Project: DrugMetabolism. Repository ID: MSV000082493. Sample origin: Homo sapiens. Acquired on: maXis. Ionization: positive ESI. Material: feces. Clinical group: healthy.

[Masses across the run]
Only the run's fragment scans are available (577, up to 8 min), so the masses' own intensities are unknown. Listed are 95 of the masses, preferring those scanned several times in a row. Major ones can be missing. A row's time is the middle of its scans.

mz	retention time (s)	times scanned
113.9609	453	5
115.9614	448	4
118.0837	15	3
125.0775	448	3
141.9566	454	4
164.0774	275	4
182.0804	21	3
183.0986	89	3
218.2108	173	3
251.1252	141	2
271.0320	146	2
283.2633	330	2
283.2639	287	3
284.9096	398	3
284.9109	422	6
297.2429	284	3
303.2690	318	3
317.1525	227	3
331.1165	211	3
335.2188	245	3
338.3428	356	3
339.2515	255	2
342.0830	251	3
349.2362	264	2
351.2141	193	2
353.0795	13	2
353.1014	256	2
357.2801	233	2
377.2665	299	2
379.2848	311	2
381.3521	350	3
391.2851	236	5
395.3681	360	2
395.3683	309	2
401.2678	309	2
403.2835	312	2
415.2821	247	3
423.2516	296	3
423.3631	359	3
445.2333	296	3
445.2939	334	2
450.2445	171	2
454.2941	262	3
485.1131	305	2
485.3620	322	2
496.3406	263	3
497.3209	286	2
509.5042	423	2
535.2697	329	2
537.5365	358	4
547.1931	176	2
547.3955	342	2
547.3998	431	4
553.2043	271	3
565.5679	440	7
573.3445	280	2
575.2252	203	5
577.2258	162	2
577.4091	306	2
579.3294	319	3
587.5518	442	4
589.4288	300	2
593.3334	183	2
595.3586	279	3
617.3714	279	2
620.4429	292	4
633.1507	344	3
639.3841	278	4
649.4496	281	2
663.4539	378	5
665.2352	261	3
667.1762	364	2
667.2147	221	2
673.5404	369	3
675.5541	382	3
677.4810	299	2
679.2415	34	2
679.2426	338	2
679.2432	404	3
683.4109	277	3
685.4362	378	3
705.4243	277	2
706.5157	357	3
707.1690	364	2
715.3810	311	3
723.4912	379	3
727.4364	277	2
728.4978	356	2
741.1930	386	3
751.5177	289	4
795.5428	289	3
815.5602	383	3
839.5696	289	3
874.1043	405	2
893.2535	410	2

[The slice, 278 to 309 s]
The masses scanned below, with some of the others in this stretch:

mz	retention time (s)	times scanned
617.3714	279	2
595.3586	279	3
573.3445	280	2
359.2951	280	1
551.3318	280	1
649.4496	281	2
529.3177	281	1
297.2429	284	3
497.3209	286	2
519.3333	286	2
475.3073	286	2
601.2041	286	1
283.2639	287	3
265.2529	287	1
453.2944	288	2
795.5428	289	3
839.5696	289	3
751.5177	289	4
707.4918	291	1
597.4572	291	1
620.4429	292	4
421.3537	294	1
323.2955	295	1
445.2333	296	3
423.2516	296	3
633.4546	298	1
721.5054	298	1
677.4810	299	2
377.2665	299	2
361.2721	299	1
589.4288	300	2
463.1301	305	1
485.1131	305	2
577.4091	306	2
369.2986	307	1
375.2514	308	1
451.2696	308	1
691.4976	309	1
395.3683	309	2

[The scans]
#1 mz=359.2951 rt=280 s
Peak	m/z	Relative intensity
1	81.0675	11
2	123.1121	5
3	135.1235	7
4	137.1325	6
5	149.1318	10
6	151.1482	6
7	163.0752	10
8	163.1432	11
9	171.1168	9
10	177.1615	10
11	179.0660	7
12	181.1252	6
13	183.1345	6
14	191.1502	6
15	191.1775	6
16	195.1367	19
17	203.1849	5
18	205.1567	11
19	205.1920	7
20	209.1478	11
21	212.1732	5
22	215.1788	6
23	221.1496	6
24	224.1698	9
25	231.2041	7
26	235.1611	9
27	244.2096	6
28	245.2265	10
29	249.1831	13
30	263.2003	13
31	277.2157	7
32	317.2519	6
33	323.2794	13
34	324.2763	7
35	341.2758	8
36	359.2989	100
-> Fragments with one fitting formula: 151.1482 C11H19+, 137.1325 C10H17+. No confident formula. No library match.

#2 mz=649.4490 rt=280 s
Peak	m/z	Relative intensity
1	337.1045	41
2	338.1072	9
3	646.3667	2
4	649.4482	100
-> Ion formula probably C32H66NaO11+. Another ion of the same compound would help confirm this.

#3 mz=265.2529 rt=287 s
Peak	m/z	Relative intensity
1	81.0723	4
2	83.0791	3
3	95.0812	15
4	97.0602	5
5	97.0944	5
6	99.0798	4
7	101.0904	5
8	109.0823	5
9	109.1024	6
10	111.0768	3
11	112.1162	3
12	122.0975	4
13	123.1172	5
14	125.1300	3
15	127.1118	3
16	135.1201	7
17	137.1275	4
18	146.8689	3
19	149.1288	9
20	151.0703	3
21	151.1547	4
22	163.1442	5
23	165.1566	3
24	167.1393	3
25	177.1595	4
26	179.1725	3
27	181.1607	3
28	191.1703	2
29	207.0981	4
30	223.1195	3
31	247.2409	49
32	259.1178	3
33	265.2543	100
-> Composition C18H33O+; not identified further.

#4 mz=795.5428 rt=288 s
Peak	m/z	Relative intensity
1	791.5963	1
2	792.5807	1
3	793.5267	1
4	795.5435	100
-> Ion formula probably C39H80NaO14+. Another ion of the same compound would help confirm this.

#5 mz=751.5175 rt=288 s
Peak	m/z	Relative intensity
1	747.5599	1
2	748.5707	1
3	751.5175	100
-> Composition C37H76NaO13+; not identified further. Another ion of the same compound would help confirm this.

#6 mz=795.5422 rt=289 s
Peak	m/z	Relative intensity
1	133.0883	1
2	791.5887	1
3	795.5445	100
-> Ion formula probably C39H80NaO14+. Another ion of the same compound would help confirm this.

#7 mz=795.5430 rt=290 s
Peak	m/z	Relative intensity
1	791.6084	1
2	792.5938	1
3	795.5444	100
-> Ion formula probably C39H80NaO14+. Another ion of the same compound would help confirm this.

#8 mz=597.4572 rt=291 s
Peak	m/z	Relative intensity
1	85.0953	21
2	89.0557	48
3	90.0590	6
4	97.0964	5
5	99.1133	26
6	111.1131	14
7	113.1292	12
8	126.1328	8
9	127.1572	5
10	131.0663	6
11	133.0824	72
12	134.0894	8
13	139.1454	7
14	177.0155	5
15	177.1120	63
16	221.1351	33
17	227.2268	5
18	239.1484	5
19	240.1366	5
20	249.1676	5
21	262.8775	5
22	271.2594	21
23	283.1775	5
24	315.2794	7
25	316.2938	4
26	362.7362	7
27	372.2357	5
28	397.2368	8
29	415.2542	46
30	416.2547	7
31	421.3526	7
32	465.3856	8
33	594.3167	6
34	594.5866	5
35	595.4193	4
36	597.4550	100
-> Ion C31H65O10+, likely [M+H]+ of C31H64O10; structure open.

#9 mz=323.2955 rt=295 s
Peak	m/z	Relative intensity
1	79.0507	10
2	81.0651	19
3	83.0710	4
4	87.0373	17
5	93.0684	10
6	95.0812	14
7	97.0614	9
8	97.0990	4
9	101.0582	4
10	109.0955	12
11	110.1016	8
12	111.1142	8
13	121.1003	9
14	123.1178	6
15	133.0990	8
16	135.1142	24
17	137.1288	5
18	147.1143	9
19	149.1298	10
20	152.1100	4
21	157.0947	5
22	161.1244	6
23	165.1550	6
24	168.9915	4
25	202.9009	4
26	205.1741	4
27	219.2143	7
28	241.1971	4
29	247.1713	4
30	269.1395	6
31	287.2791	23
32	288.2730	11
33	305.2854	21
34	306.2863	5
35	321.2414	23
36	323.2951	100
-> Losses from the precursor: H2O to 305.2854. Fragments with one fitting formula: 123.1178 C9H15+. No confident formula. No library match.

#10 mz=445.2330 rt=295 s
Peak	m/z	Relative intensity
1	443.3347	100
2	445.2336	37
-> Composition C20H39NaO7P+; not identified further. Another ion of the same compound would help confirm this. Much of the strong signal is not assigned to this ion.

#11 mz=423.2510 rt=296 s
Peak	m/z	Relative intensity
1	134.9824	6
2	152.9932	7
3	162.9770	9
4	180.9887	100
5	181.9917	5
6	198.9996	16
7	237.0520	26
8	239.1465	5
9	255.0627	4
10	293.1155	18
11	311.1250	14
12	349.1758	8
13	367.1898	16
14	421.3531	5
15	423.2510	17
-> Likely dibutyl 2-dibutoxyphosphorylbutanedioate, CCCCOC(=O)CC(C(=O)OCCCC)P(=O)(OCCCC)OCCCC (C20H39O7P, [M+H]+). (p = 0.76).
Ranked candidates for C20H39O7P [M+H]+: dibutyl 2-dibutoxyphosphorylbutanedioate, CCCCOC(=O)CC(C(=O)OCCCC)P(=O)(OCCCC)OCCCC: 0.76; something else: 0.24
Peak assignments: 423.2510 = C20H40O7P+ (precursor); 367.1898 = C16H32O7P+ (C4H8 lost); 349.1758 = C16H30O6P+ (C4H10O lost); 311.1250 = C12H24O7P+; 293.1155 = C12H22O6P+; 255.0627 = C8H16O7P+; 237.0520 = C8H14O6P+; 180.9887 = C4H6O6P+; 162.9770 = C4H4O5P+; 152.9932 = C3H6O5P+; 134.9824 = C3H4O4P+

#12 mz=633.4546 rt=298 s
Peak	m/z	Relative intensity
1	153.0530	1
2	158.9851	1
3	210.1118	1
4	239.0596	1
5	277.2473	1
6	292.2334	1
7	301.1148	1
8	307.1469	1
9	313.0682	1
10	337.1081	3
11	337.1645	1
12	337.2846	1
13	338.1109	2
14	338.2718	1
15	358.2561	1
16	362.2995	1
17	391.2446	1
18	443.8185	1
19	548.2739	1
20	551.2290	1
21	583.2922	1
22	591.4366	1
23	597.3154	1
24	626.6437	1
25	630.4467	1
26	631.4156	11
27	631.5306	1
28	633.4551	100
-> Ion formula probably C32H66NaO10+. Another ion of the same compound would help confirm this.

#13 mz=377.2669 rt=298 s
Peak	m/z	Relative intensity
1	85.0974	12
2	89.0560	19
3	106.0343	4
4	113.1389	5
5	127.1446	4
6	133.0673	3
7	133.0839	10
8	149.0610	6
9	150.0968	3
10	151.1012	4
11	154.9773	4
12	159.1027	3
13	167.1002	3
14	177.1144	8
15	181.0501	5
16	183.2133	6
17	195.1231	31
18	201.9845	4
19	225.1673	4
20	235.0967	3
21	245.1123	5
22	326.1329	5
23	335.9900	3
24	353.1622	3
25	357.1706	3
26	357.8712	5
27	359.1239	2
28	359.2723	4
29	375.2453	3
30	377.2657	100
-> Ion formula probably C23H37O4+. The call may need more than this one scan.

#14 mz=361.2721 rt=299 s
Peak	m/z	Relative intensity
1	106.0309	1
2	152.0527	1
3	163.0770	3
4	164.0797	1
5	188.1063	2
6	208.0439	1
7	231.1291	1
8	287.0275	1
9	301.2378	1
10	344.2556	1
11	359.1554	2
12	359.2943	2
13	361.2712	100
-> Ion formula probably C23H37O3+. Another ion of the same compound would help confirm this.

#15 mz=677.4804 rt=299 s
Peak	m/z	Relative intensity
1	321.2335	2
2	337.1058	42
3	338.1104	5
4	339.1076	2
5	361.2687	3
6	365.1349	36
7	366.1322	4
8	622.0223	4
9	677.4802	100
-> Ion formula probably C34H70NaO11+. Another ion of the same compound would help confirm this.

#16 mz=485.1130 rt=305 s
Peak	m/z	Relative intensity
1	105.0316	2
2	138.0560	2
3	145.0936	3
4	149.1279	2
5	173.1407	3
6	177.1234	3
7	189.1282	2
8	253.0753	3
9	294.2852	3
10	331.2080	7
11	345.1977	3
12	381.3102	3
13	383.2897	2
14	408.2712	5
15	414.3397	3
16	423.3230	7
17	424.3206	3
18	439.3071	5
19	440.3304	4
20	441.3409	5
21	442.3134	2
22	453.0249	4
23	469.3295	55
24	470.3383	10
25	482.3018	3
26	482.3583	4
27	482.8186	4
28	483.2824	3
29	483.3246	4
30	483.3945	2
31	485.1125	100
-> Ion formula probably C23H21F3N2NaO3S+. Another ion of the same compound would help confirm this.

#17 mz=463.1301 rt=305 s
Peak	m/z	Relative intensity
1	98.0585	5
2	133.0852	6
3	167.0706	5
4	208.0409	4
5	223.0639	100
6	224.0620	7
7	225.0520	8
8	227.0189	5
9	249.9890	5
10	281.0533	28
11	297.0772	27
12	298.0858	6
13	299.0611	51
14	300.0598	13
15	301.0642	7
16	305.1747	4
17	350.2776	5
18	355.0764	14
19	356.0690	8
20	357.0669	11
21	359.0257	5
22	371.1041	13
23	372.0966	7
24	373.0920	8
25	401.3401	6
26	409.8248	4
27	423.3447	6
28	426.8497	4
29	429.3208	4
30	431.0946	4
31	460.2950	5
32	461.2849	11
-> No confident formula. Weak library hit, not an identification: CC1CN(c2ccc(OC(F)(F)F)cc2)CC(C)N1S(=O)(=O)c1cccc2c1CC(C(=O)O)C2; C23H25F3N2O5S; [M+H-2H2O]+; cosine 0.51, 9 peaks.

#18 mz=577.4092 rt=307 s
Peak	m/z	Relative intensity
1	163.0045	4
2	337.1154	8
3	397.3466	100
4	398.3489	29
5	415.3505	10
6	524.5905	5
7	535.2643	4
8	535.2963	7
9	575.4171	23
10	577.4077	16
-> Ion formula probably C34H57O7+. This scan alone may not settle the call. (p = 0.78).
Ranked candidates for C34H56O7 [M+H]+: CC1CCC2(CC3CC4C5CCC6CC(OC7OC(CO)C(O)C(O)C7O)CCC6(C)C5CCC4(C)C3C2C)OC1: 0.16; CC(C)C(C)CCC(C)C1CCC2C3CC=C4CC(OC5OC(CO)C(O)C(O)C5O)CCC4(C)C3C(=O)CC12C: 0.10; something else: 0.74
Peak assignments: 577.4077 = C34H57O7+ (precursor); 397.3466 = C28H45O+

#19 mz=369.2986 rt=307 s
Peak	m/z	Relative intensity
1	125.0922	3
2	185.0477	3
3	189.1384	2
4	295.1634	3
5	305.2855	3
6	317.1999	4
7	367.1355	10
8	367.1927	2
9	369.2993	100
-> Ion formula probably C22H41O4+. This scan alone may not settle the call.

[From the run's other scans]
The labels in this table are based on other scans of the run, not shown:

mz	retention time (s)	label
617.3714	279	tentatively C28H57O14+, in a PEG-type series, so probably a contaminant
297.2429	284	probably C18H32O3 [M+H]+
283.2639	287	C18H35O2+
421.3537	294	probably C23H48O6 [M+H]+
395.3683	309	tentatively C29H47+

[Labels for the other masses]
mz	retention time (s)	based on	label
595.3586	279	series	likely an ethoxylated polymer, one of a series 44.026 Da apart in neutral mass
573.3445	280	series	likely an ethoxylated polymer, one of a series 44.026 Da apart in neutral mass
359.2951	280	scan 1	unknown
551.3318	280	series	likely an ethoxylated polymer, one of a series 44.026 Da apart in neutral mass
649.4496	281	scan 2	tentatively C32H66NaO11+
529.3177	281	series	likely an ethoxylated polymer, one of a series 44.026 Da apart in neutral mass
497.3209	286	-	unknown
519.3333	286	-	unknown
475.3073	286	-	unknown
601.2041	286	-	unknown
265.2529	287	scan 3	probably C18H33O+
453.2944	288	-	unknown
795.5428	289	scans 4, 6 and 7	tentatively C39H80NaO14+
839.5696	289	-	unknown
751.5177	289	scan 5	probably C37H76NaO13+
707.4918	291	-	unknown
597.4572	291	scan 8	probably C31H64O10 [M+H]+
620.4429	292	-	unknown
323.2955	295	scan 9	unknown
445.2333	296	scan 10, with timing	probably [M+Na]+ of the molecule that gives 423.2516 (likely dibutyl 2-dibutoxyphosphorylbutanedioate), usually a lab contaminant
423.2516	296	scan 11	likely dibutyl 2-dibutoxyphosphorylbutanedioate, C20H39O7P [M+H]+, usually a lab contaminant
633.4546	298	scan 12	tentatively C32H66NaO10+
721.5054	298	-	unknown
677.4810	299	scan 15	tentatively C34H70NaO11+
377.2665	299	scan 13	tentatively C23H37O4+
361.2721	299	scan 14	tentatively C23H37O3+
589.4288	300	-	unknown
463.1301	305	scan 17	unknown
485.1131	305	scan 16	tentatively C23H21F3N2NaO3S+
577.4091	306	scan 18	tentatively C34H57O7+
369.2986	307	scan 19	tentatively C22H41O4+
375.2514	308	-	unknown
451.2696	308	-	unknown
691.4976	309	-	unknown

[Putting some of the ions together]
- At 296 s, 2 masses probably come from one molecule, likely dibutyl 2-dibutoxyphosphorylbutanedioate (C20H39O7P), usually a lab contaminant: 423.2516 [M+H]+ and 445.2333 [M+Na]+.